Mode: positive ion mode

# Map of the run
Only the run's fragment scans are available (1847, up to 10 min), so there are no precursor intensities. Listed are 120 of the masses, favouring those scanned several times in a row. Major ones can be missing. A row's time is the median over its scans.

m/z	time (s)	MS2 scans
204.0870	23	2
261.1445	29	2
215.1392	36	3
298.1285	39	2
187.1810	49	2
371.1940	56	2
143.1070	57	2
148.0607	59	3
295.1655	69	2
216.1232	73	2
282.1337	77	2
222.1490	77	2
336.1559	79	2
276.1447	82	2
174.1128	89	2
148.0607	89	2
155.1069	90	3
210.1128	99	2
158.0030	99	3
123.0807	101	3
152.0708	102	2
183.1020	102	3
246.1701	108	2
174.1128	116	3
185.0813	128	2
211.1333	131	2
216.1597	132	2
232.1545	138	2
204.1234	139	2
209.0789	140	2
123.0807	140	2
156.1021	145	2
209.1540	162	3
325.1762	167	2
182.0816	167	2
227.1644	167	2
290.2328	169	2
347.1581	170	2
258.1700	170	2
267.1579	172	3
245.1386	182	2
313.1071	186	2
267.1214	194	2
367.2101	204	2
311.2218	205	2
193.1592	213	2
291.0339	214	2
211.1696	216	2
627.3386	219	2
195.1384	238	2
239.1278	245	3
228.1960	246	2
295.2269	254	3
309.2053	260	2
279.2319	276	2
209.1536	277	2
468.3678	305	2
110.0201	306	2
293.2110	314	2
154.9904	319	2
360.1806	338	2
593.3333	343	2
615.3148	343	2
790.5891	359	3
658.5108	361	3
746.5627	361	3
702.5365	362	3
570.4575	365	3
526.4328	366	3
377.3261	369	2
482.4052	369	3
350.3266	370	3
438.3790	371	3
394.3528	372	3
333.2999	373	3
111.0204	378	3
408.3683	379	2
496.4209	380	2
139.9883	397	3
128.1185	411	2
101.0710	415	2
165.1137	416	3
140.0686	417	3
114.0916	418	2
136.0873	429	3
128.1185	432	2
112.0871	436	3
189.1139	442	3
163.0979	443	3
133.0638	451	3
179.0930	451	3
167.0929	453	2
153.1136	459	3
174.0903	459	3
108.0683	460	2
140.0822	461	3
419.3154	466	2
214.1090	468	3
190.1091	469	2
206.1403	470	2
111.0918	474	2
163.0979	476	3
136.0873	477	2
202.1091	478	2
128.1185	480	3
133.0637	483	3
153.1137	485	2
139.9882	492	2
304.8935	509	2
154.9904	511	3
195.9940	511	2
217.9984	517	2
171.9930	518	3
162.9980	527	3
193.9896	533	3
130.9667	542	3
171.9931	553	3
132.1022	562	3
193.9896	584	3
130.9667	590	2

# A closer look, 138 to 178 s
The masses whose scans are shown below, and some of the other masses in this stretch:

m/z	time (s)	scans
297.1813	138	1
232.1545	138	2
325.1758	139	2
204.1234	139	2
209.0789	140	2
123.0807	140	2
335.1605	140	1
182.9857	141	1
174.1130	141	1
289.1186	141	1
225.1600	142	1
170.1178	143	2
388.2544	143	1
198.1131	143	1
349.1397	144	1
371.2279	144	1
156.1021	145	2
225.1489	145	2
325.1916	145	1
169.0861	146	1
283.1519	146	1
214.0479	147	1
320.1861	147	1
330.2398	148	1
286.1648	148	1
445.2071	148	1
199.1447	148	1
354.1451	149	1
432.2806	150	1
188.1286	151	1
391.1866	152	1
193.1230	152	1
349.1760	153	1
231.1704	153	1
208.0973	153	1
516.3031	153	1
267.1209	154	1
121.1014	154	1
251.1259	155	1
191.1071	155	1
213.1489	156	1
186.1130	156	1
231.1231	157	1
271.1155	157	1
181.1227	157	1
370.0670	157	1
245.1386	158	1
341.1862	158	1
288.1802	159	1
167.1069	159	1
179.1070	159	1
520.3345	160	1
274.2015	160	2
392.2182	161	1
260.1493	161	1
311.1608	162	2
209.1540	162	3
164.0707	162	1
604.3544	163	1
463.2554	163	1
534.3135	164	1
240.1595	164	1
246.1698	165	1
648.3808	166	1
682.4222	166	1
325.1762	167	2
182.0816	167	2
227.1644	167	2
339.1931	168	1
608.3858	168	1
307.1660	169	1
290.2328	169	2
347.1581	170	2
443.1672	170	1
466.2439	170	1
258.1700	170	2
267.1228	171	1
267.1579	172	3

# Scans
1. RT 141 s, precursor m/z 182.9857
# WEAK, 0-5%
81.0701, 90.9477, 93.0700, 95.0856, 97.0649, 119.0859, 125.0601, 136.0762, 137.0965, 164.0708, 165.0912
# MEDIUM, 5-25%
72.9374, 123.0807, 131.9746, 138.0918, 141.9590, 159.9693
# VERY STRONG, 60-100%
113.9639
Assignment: Likely inorganic or metal-containing ion. Confidence 0.80.

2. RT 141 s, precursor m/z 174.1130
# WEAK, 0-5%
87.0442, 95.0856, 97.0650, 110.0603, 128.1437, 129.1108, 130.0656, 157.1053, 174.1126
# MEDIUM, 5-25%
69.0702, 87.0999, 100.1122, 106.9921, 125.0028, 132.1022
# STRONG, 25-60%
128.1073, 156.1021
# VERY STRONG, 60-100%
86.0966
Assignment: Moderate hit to N-acetyl-l-leucine, CC(=O)NC(CC(C)C)C(=O)O; C8H15NO3 as [M+H]+. The formula is firmer than the structure. The spectrum does not separate it from N-Acetyl-D-allo-isoleucine (CCC(C)C(N=C(C)O)C(=O)O). Class: Organic acids and derivatives / Carboxylic acids and derivatives.
Assigned peaks:
  174.1126 precursor
  156.1021 C8H14NO2+
  132.1022 C6H14NO2+
  128.1073 C7H14NO+
  86.0966 C5H12N+

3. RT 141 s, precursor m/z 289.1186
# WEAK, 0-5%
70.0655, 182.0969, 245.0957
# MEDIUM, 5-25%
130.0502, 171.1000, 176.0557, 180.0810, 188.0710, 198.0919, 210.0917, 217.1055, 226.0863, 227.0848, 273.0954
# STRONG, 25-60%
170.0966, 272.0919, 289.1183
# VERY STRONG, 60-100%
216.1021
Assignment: [M+H]+ of C15H16N2O4; best candidate, uncertain: O=C(O)CCC1NC(C(=O)O)Cc2c1[nH]c1ccccc21. Confidence 0.57. Class: Harmala alkaloids.
Chance of each structure for C15H16N2O4 [M+H]+:
  O=C(O)CCC1NC(C(=O)O)Cc2c1[nH]c1ccccc21 (57%)
  O=C(O)CCC1(C(=O)O)NCCc2c1[nH]c1ccccc21 (4%)
  other (39%)
Assigned peaks:
  289.1183 precursor
  272.0919 C15H14NO4+
  226.0863 C14H12NO2+
  216.1021 C13H14NO2+
  210.0917 C14H12NO+
  198.0919 C13H12NO+
  188.0710 C11H10NO2+
  182.0969 C13H12N+
  180.0810 C13H10N+
  170.0966 C12H12N+
  130.0502 C5H8NO3+
  70.0655 C4H8N+

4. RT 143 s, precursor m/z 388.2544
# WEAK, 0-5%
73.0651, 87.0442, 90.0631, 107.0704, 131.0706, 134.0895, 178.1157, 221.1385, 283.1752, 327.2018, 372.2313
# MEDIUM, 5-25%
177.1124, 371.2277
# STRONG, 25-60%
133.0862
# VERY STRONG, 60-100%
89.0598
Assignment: Likely Octaethylene glycol, OCCOCCOCCOCCOCCOCCOCCOCCO (C16H34O9, [M+NH4]+). Confidence 0.90. Class: Organooxygen compounds.
Chance of each structure for C16H34O9 [M+NH4]+:
  Octaethylene glycol, OCCOCCOCCOCCOCCOCCOCCOCCO (90%)
  other (10%)
Assigned peaks:
  371.2277 C16H35O9+
  177.1124 C8H17O4+
  133.0862 C6H13O3+
  89.0598 C4H9O2+

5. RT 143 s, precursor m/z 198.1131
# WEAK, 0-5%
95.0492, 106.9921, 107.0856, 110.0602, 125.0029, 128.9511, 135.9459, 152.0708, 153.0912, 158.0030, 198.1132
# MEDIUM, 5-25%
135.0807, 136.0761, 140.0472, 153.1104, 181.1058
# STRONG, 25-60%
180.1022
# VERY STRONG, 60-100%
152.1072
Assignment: Ion formula C10H16NO3+; adduct and structure open. Confidence 0.99.
Assigned peaks:
  198.1132 precursor
  180.1022 C10H14NO2+
  152.1072 C9H14NO+
  136.0761 C8H10NO+
  135.0807 C9H11O+
  110.0602 C6H8NO+
  107.0856 C8H11+

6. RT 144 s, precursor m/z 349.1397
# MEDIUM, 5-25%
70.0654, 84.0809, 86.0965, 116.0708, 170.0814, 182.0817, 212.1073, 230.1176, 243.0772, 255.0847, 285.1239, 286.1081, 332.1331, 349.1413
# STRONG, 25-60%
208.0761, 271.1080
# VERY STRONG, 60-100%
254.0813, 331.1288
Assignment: C17H21N2O6+ fits the precursor's mass; [M+H]+ of C17H20N2O6. Structure not assigned.
Assigned peaks:
  349.1413 precursor
  331.1288 C17H19N2O5+
  286.1081 C16H16NO4+
  285.1239 C16H17N2O3+
  271.1080 C15H15N2O3+
  254.0813 C15H12NO3+
  243.0772 C13H11N2O3+
  230.1176 C14H16NO2+
  212.1073 C14H14NO+
  208.0761 C14H10NO+
  182.0817 C9H12NO3+
  170.0814 C8H12NO3+
  116.0708 C5H10NO2+
  86.0965 C5H12N+
  84.0809 C5H10N+
  70.0654 C4H8N+

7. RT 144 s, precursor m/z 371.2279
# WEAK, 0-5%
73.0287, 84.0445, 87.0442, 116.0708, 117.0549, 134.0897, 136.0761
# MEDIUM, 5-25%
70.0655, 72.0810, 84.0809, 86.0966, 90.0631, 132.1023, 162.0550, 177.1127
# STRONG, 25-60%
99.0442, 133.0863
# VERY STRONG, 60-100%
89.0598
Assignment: Appears at about the same time as scan 4, and together they fit one molecule, C16H34O9, as [M+NH4]+ there and [M+H]+ here. Going by this scan only: By mass alone: 133.0863 C6H13O3+, 132.1023 C6H14NO2+, 99.0442 C5H7O2+, 89.0598 C4H9O2+, 86.0966 C5H12N+, 84.0809 C5H10N+, 72.0810 C4H10N+, 70.0655 C4H8N+. Possible markers: 133.0863 (polyethylene glycol unit), 89.0598 (polyethylene glycol unit).

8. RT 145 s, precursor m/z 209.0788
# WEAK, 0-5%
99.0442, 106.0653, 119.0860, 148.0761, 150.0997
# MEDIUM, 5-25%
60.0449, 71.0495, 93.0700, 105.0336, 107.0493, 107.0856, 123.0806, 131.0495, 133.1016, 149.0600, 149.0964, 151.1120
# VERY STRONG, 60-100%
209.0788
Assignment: By mass alone: 123.0806 C8H11O+, 107.0856 C8H11+, 106.0653 C7H8N+, 99.0442 C5H7O2+, 93.0700 C7H9+, 71.0495 C4H7O+, 60.0449 C2H6NO+.

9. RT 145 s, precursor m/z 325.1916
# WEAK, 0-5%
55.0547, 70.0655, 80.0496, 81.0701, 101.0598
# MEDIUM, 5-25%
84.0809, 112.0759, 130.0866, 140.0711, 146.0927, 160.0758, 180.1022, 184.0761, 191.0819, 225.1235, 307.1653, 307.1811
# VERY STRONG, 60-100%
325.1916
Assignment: Best ion formula, uncertain: C20H25N2O2+. Confidence 0.86.
Assigned peaks:
  325.1916 precursor
  307.1811 C20H23N2O+
  191.0819 C10H11N2O2+
  184.0761 C12H10NO+
  180.1022 C10H14NO2+
  160.0758 C10H10NO+
  140.0711 C7H10NO2+
  130.0866 C6H12NO2+
  112.0759 C6H10NO+
  101.0598 C5H9O2+
  84.0809 C5H10N+
  81.0701 C6H9+
  80.0496 C5H6N+
  70.0655 C4H8N+
  55.0547 C4H7+

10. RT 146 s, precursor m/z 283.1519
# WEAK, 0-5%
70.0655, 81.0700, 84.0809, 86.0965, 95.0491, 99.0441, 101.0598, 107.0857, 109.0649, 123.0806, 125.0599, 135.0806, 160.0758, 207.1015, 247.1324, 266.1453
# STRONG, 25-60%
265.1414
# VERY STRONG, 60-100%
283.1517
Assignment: Mass differences fit H2O to 265.1414. By mass alone: 107.0857 C8H11+, 101.0598 C5H9O2+, 99.0441 C5H7O2+, 86.0965 C5H12N+, 84.0809 C5H10N+, 81.0700 C6H9+, 70.0655 C4H8N+. Possible markers: 70.0655 (proline immonium).

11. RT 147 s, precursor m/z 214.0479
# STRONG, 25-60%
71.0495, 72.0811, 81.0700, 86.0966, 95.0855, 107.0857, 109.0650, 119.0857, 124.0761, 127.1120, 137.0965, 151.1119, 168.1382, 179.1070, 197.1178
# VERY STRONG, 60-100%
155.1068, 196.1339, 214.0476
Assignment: Ion formula C10H9NNaO3+; adduct and structure open. Another ion of the same compound would help confirm this. Much of the strong signal is not assigned to this ion.

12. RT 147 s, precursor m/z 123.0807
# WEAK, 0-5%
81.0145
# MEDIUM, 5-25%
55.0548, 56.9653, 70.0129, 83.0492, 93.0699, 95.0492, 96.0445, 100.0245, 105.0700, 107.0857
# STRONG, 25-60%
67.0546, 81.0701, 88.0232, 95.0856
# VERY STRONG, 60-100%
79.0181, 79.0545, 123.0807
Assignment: C8H11O+; most likely C8H10O as [M+H]+. No structure assigned. Confidence 0.86.
Assigned peaks:
  123.0807 precursor
  105.0700 C8H9+
  95.0856 C7H11+
  95.0492 C6H7O+
  93.0699 C7H9+
  83.0492 C5H7O+
  81.0701 C6H9+
  79.0545 C6H7+
  79.0181 C5H3O+
  67.0546 C5H7+
  55.0548 C4H7+

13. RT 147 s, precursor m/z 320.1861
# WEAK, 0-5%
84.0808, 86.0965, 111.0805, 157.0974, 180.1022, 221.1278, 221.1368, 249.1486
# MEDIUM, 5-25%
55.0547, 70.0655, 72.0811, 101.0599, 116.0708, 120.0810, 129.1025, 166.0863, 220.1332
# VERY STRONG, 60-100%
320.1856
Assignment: C18H26NO4+; most likely C18H25NO4 as [M+H]+. No structure assigned. This scan alone may not settle the call. Confidence 0.76.
Assigned peaks:
  320.1856 precursor
  249.1486 C15H21O3+
  220.1332 C13H18NO2+
  180.1022 C10H14NO2+
  166.0863 C9H12NO2+
  120.0810 C8H10N+
  116.0708 C5H10NO2+
  111.0805 C7H11O+
  101.0599 C5H9O2+
  86.0965 C5H12N+
  84.0808 C5H10N+
  72.0811 C4H10N+
  70.0655 C4H8N+
  55.0547 C4H7+

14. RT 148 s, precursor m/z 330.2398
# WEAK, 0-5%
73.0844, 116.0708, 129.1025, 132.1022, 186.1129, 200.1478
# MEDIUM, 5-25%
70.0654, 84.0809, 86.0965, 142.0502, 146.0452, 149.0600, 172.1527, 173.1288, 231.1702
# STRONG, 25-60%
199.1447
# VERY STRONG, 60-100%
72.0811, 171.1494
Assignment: C16H32N3O4+; most likely C16H31N3O4 as [M+H]+. No structure assigned. Confidence 0.95.
Chance of each structure for C16H31N3O4 [M+H]+:
  Val-Val-Leu, CC(C)CC(NC(=O)C(NC(=O)C(N)C(C)C)C(C)C)C(=O)O (29%)
  Val-Val-Ile, CCC(C)C(NC(=O)C(NC(=O)C(N)C(C)C)C(C)C)C(=O)O (18%)
  other (53%)
Assigned peaks:
  231.1702 C11H23N2O3+
  199.1447 C10H19N2O2+
  173.1288 C8H17N2O2+
  171.1494 C9H19N2O+
  149.0600 C9H9O2+
  146.0452 C5H8NO4+
  142.0502 C6H8NO3+
  132.1022 C6H14NO2+
  116.0708 C5H10NO2+
  86.0965 C5H12N+
  84.0809 C5H10N+
  72.0811 C4H10N+
  70.0654 C4H8N+

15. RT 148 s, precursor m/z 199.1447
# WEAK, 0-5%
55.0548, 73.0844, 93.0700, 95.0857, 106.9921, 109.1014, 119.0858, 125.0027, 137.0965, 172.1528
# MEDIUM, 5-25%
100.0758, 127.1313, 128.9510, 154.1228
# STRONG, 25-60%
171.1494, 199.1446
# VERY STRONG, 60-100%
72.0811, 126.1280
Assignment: Ion formula C10H19N2O2+; adduct and structure open. Confidence 1.00. Class: Carboxylic acids and derivatives.
Assigned peaks:
  199.1446 precursor
  171.1494 C9H19N2O+
  154.1228 C9H16NO+
  126.1280 C8H16N+
  119.0858 C9H11+
  100.0758 C5H10NO+
  72.0811 C4H10N+
  55.0548 C4H7+

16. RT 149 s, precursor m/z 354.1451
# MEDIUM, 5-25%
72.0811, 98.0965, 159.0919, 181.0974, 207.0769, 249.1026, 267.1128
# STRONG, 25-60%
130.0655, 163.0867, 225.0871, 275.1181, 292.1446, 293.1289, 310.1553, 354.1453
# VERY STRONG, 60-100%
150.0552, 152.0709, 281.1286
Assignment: [M+H]+ of C19H19N3O4; best candidate, uncertain: Cc1ncc(CO)c(C2NC(C(=O)O)Cc3c2[nH]c2ccccc32)c1O. Confidence 0.52.
Chance of each structure for C19H19N3O4 [M+H]+:
  Cc1ncc(CO)c(C2NC(C(=O)O)Cc3c2[nH]c2ccccc32)c1O (52%)
  other (48%)
Assigned peaks:
  354.1453 precursor
  310.1553 C18H20N3O2+
  293.1289 C18H17N2O2+
  292.1446 C18H18N3O+
  281.1286 C17H17N2O2+
  275.1181 C18H15N2O+
  267.1128 C16H15N2O2+
  249.1026 C16H13N2O+
  225.0871 C10H13N2O4+
  207.0769 C10H11N2O3+
  181.0974 C9H13N2O2+
  163.0867 C9H11N2O+
  159.0919 C10H11N2+
  152.0709 C8H10NO2+
  150.0552 C8H8NO2+
  130.0655 C9H8N+
  98.0965 C6H12N+
  72.0811 C4H10N+

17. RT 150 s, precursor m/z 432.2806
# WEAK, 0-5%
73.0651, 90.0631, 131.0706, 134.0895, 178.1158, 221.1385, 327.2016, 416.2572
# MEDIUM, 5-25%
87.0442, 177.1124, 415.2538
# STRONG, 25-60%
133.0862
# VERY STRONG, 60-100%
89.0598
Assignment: Likely Nonaethylene glycol, OCCOCCOCCOCCOCCOCCOCCOCCOCCO (C18H38O10, [M+NH4]+). Confidence 0.88. Class: Organooxygen compounds.
Chance of each structure for C18H38O10 [M+NH4]+:
  Nonaethylene glycol, OCCOCCOCCOCCOCCOCCOCCOCCOCCO (88%)
  other (12%)
Assigned peaks:
  415.2538 C18H39O10+
  177.1124 C8H17O4+
  133.0862 C6H13O3+
  89.0598 C4H9O2+
  87.0442 C4H7O2+

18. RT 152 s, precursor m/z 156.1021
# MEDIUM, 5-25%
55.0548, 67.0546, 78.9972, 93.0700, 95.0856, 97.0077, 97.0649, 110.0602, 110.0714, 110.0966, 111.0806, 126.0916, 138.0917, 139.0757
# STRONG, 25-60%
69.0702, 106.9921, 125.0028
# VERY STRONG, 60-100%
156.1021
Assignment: Comes out with scan 2, and together they fit one molecule, C8H15NO3, as [M+H]+ there and [M+H-H2O]+ here. That would make the ion C8H14NO2+.
Assigned peaks:
  156.1021 precursor
  139.0757 C8H11O2+
  138.0917 C8H12NO+
  126.0916 C7H12NO+
  111.0806 C7H11O+
  110.0966 C7H12N+
  110.0602 C6H8NO+
  97.0649 C6H9O+
  95.0856 C7H11+
  93.0700 C7H9+
  69.0702 C5H9+
  67.0546 C5H7+
  55.0548 C4H7+

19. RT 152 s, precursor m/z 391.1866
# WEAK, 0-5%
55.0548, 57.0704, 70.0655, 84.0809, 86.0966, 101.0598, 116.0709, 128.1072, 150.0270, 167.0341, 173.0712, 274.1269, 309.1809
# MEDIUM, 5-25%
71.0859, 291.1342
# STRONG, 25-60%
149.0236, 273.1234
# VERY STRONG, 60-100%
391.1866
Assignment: Candidate ion formulas, none certain: C20H27N2O6+ 0.76. If C20H27N2O6+: assigned ions: 309.1809 C16H25N2O4+, 291.1342 C15H19N2O4+, 273.1234 C15H17N2O3+, 173.0712 C10H9N2O+, 167.0341 C8H7O4+, 149.0236 C8H5O3+, 128.1072 C7H14NO+, 116.0709 C5H10NO2+, 101.0598 C5H9O2+, 86.0966 C5H12N+, 84.0809 C5H10N+, 71.0859 C5H11+, 70.0655 C4H8N+, 57.0704 C4H9+, 55.0548 C4H7+.

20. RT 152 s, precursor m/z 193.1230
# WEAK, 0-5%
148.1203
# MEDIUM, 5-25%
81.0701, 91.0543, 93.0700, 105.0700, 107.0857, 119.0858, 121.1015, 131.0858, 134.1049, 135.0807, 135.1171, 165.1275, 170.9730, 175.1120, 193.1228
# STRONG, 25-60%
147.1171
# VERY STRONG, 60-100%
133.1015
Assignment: Likely Jasmonic acid, CCC=CCC1C(=O)CCC1CC(=O)O (C12H18O3, [M+H-H2O]+). Confidence 0.75.
Chance of each structure for C12H18O3 [M+H-H2O]+:
  Jasmonic acid, CCC=CCC1C(=O)CCC1CC(=O)O (75%)
  other (25%)
Assigned peaks:
  193.1228 precursor
  175.1120 C12H15O+
  165.1275 C11H17O+
  147.1171 C11H15+
  135.1171 C10H15+
  135.0807 C9H11O+
  133.1015 C10H13+
  131.0858 C10H11+
  121.1015 C9H13+
  119.0858 C9H11+
  107.0857 C8H11+
  105.0700 C8H9+
  93.0700 C7H9+
  91.0543 C7H7+
  81.0701 C6H9+

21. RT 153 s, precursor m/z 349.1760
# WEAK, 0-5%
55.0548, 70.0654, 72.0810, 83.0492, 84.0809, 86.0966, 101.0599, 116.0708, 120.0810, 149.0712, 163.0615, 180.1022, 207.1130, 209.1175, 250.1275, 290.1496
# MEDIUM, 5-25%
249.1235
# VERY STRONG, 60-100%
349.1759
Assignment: Best ion formula, uncertain: C18H25N2O5+. This scan alone may not settle the call. Confidence 0.78.
Assigned peaks:
  349.1759 precursor
  249.1235 C13H17N2O3+
  209.1175 C12H17O3+
  207.1130 C11H15N2O2+
  180.1022 C10H14NO2+
  149.0712 C8H9N2O+
  120.0810 C8H10N+
  116.0708 C5H10NO2+
  101.0599 C5H9O2+
  86.0966 C5H12N+
  84.0809 C5H10N+
  83.0492 C5H7O+
  72.0810 C4H10N+
  70.0654 C4H8N+
  55.0548 C4H7+

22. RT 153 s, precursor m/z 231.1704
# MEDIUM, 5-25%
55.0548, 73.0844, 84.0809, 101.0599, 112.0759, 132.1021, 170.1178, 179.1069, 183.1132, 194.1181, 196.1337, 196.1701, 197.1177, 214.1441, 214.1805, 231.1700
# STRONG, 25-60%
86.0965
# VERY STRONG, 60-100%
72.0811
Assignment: C11H23N2O3+; most likely C11H22N2O3 as [M+H]+. No structure assigned. Confidence 0.95. Class: Carboxylic acids and derivatives.
Chance of each structure for C11H22N2O3 [M+H]+:
  Valylleucine, CC(C)CC(NC(=O)C(N)C(C)C)C(=O)O (12%)
  ValylIsoleucine, CCC(C)C(NC(=O)C(N)C(C)C)C(=O)O (7%)
  other (81%)
Assigned peaks:
  231.1700 precursor
  214.1441 C11H20NO3+
  196.1337 C11H18NO2+
  183.1132 C9H15N2O2+
  170.1178 C9H16NO2+
  132.1021 C6H14NO2+
  112.0759 C6H10NO+
  101.0599 C5H9O2+
  86.0965 C5H12N+
  84.0809 C5H10N+
  72.0811 C4H10N+
  55.0548 C4H7+

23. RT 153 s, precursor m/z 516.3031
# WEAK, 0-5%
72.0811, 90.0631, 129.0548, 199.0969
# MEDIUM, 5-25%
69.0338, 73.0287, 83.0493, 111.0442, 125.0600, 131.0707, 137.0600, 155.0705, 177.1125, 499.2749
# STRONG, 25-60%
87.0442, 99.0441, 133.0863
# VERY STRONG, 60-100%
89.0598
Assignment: Best ion formula, uncertain: C22H46NO12+. Confidence 0.69.
Chance of each structure for C22H42O12 [M+NH4]+:
  OCCOCCOCCOCCOC1COC2C(OCCOCCOCCOCCO)COC12 (28%)
  O=C(CCCCC(=O)OCCOCCOCCOCCO)OCCOCCOCCOCCO (6%)
  OCCOCCOCCOCCOCCOC1COC2C(OCCOCCOCCO)COC12 (in silico) (3%)
  other (63%)
Assigned peaks:
  499.2749 C22H43O12+
  199.0969 C10H15O4+
  177.1125 C8H17O4+
  155.0705 C8H11O3+
  137.0600 C8H9O2+
  133.0863 C6H13O3+
  131.0707 C6H11O3+
  129.0548 C6H9O3+
  125.0600 C7H9O2+
  111.0442 C6H7O2+
  99.0441 C5H7O2+
  89.0598 C4H9O2+
  87.0442 C4H7O2+
  83.0493 C5H7O+
  73.0287 C3H5O2+
  69.0338 C4H5O+

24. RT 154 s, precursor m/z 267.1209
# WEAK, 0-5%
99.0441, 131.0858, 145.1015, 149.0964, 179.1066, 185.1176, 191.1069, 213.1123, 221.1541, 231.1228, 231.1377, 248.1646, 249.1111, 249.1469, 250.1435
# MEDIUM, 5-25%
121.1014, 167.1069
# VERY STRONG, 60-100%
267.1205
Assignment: Mass differences fit H2O to 249.1111. By mass alone: 131.0858 C10H11+, 121.1014 C9H13+, 99.0441 C5H7O2+.

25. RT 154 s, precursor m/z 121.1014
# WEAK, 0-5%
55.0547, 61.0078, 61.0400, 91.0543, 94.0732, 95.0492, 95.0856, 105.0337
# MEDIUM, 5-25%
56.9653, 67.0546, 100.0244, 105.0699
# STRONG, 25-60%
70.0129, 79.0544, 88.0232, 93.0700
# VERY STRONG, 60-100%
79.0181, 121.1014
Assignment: Ion formula C9H13+; adduct and structure open. This scan alone may not settle the call. Much of the strong signal is not assigned to this ion.

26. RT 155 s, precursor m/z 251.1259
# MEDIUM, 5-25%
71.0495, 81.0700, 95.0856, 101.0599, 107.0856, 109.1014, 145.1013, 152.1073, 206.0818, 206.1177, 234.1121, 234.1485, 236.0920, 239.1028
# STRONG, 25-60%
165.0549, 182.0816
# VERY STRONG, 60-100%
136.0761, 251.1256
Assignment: Best ion formula, uncertain: C12H20NaO4+. This scan alone may not settle the call.

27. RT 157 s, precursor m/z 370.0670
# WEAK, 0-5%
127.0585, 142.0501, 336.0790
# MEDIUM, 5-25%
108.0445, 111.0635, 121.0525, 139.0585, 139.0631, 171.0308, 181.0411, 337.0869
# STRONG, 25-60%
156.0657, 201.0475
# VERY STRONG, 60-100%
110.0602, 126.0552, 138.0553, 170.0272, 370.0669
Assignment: C15H14F2N3O4S+; most likely C15H13F2N3O4S as [M+H]+. No structure assigned. Confidence 0.98. Class: Benzimidazoles.
Assigned peaks:
  370.0669 precursor
  337.0869 C15H13F2N3O4+•
  181.0411 C8H6FN2O2+
  139.0631 C7H9NO2+•
  126.0552 C6H8NO2+
  110.0602 C6H8NO+
  108.0445 C6H6NO+

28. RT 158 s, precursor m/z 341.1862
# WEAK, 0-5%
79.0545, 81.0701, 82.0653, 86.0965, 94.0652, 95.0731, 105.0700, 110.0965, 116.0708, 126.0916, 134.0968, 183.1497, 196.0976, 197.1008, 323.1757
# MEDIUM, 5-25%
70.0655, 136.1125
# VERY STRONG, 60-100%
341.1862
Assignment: C20H25N2O3+; most likely C20H24N2O3 as [M+H]+. No structure assigned. Confidence 0.94.
Chance of each structure for C20H24N2O3 [M+H]+:
  3-hydroxyquinidine, C=CC1(O)CN2CCC1CC2C(O)c1ccnc2ccc(OC)cc12 (9%)
  C=CC1CN2CCC1CC2C(O)C1=c2cc(OC)ccc2=NC(=O)C1 (8%)
  C=CC1CN2CCC1CC2C(O)C1=C2OC2Nc2ccc(OC)cc21 (3%)
  other (80%)
Assigned peaks:
  341.1862 precursor
  323.1757 C20H23N2O2+
  196.0976 C10H14NO3+
  183.1497 C10H19N2O+
  136.1125 C9H14N+
  134.0968 C9H12N+
  126.0916 C7H12NO+
  116.0708 C5H10NO2+
  110.0965 C7H12N+
  105.0700 C8H9+
  94.0652 C6H8N+
  86.0965 C5H12N+
  82.0653 C5H8N+
  81.0701 C6H9+
  79.0545 C6H7+
  70.0655 C4H8N+

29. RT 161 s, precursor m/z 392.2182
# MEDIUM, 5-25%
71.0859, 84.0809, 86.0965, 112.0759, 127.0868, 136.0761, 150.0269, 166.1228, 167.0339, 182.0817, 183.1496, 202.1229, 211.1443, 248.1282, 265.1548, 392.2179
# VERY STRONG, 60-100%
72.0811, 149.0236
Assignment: C20H30N3O5+; most likely C20H29N3O5 as [M+H]+. No structure assigned. Confidence 0.71.
Assigned peaks:
  392.2179 precursor
  265.1548 C14H21N2O3+
  248.1282 C14H18NO3+
  211.1443 C11H19N2O2+
  202.1229 C13H16NO+
  183.1496 C10H19N2O+
  182.0817 C9H12NO3+
  167.0339 C8H7O4+
  166.1228 C10H16NO+
  149.0236 C8H5O3+
  136.0761 C8H10NO+
  127.0868 C6H11N2O+
  112.0759 C6H10NO+
  86.0965 C5H12N+
  84.0809 C5H10N+
  72.0811 C4H10N+
  71.0859 C5H11+

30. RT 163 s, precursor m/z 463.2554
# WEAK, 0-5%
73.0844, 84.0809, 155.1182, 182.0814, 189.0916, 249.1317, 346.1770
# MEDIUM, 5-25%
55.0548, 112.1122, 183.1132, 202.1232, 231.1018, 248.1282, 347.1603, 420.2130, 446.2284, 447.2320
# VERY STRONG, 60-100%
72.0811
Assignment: C23H35N4O6+; most likely C23H34N4O6 as [M+H]+. No structure assigned. Confidence 0.88.
Assigned peaks:
  446.2284 C23H32N3O6+
  420.2130 C21H30N3O6+
  347.1603 C18H23N2O5+
  248.1282 C14H18NO3+
  231.1018 C14H15O3+
  202.1232 C13H16NO+
  183.1132 C9H15N2O2+
  182.0814 C9H12NO3+
  155.1182 C8H15N2O+
  112.1122 C7H14N+
  84.0809 C5H10N+
  72.0811 C4H10N+
  55.0548 C4H7+

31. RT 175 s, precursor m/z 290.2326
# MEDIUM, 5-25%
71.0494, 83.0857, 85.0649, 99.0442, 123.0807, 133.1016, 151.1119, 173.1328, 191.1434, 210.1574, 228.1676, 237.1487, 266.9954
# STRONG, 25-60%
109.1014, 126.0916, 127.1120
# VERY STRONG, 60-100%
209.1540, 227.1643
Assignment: Ion formula C15H32NO4+; adduct and structure open. Confidence 0.96.
Assigned peaks:
  227.1643 C13H23O3+
  209.1540 C13H21O2+
  191.1434 C13H19O+
  173.1328 C13H17+
  151.1119 C10H15O+
  133.1016 C10H13+
  127.1120 C8H15O+
  123.0807 C8H11O+
  109.1014 C8H13+
  99.0442 C5H7O2+
  85.0649 C5H9O+
  83.0857 C6H11+
  71.0494 C4H7O+

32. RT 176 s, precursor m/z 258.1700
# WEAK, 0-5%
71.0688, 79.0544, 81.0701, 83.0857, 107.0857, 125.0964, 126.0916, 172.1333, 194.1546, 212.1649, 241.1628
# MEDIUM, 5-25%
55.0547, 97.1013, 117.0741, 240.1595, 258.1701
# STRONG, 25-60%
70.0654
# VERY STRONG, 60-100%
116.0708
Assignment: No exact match. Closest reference: 3-hydroxynonanoyl proline, CCCCCCC(O)CC(=O)N1CCCC1C(=O)O ([M+H]+ 272.1856), shifted by -14.0157 (-CH2). That gives C13H23NO4 ([M+H]+). Most simply one CH2 fewer (demethylated form or lower homolog), position undetermined. Treat the relationship as a lead only.
Assigned peaks:
  258.1701 precursor
  240.1595 C13H22NO3+
  212.1649 C12H22NO2+
  194.1546 C12H20NO+
  125.0964 C8H13O+
  116.0708 C5H10NO2+
  107.0857 C8H11+
  97.1013 C7H13+
  83.0857 C6H11+
  81.0701 C6H9+
  79.0544 C6H7+
  70.0654 C4H8N+
  55.0547 C4H7+

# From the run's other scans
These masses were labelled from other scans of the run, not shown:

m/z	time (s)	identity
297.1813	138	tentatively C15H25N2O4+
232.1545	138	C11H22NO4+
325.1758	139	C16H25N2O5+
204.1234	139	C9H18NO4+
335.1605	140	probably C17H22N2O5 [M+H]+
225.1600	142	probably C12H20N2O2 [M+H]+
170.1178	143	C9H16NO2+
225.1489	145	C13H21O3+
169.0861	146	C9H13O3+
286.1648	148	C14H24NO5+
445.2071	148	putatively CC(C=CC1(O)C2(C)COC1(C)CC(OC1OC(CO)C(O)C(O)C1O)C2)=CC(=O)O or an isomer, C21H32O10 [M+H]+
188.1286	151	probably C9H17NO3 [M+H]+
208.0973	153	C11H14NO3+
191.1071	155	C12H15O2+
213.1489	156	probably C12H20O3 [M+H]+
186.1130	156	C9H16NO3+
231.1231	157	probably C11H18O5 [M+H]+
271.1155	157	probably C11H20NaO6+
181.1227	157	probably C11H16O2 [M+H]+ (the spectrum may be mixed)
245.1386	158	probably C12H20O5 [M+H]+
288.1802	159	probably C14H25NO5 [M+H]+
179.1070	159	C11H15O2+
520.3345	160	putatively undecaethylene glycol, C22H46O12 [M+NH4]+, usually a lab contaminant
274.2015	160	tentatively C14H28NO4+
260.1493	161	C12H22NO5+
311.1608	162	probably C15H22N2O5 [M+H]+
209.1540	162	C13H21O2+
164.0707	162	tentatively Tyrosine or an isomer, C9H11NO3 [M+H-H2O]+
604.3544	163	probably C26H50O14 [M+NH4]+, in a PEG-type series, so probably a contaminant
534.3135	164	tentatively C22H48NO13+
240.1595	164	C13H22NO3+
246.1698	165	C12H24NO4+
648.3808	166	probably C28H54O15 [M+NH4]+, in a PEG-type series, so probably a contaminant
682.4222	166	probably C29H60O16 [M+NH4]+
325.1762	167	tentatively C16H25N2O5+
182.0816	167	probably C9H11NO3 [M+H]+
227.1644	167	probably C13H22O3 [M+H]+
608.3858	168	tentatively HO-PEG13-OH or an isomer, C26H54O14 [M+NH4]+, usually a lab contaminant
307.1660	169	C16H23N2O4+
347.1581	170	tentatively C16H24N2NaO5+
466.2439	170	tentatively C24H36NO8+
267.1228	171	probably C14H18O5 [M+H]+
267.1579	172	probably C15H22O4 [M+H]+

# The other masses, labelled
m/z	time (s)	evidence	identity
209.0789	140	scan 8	no label
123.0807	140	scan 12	probably C8H10O [M+H]+
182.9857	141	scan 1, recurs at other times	probably an inorganic or metal-containing ion (perhaps background, or a peak's tail)
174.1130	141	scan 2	tentatively N-acetyl-l-leucine or an isomer, C8H15NO3 [M+H]+
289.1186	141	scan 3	tentatively O=C(O)CCC1NC(C(=O)O)Cc2c1[nH]c1ccccc21, C15H16N2O4 [M+H]+
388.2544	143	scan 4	likely Octaethylene glycol, C16H34O9 [M+NH4]+, usually a lab contaminant
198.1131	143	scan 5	C10H16NO3+
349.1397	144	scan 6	probably C17H20N2O6 [M+H]+
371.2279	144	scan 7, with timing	probably [M+H]+ of the molecule that gives 388.2544 (likely Octaethylene glycol), usually a lab contaminant
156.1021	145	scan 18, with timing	probably [M+H-H2O]+ of the molecule that gives 174.1130 (tentatively N-acetyl-l-leucine or an isomer)
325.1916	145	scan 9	tentatively C20H25N2O2+
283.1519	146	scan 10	no label
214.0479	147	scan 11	probably C10H9NNaO3+ (the spectrum may be mixed)
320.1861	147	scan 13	probably C18H25NO4 [M+H]+
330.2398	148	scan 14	probably C16H31N3O4 [M+H]+
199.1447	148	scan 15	C10H19N2O2+
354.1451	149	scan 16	tentatively Cc1ncc(CO)c(C2NC(C(=O)O)Cc3c2[nH]c2ccccc32)c1O, C19H19N3O4 [M+H]+
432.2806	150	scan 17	likely Nonaethylene glycol, C18H38O10 [M+NH4]+, usually a lab contaminant
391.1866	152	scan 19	no label
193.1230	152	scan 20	likely Jasmonic acid, C12H18O3 [M+H-H2O]+
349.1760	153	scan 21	tentatively C18H25N2O5+
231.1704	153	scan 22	probably C11H22N2O3 [M+H]+
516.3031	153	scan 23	tentatively C22H46NO12+, in a PEG-type series, so probably a contaminant
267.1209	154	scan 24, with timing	probably [M+Na]+ of the molecule that gives 245.1386 (C12H20O5)
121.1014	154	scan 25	probably C9H13+ (the spectrum may be mixed)
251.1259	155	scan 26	tentatively C12H20NaO4+
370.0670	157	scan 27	probably C15H13F2N3O4S [M+H]+
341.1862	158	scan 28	probably C20H24N2O3 [M+H]+
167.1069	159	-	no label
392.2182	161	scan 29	probably C20H29N3O5 [M+H]+
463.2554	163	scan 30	probably C23H34N4O6 [M+H]+
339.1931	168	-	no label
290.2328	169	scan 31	C15H32NO4+
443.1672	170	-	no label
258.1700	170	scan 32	probably C13H23NO4 [M+H]+

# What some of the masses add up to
- At 141 s, 2 masses probably come from one molecule, tentatively N-acetyl-l-leucine or an isomer (C8H15NO3): 174.1130 [M+H]+ and 156.1021 [M+H-H2O]+.
- At 143 s, 2 masses probably come from one molecule, likely Octaethylene glycol (C16H34O9), usually a lab contaminant: 388.2544 [M+NH4]+ and 371.2279 [M+H]+.
- At 158 s, 2 masses probably come from one molecule, C12H20O5: 245.1386 [M+H]+ and 267.1209 [M+Na]+.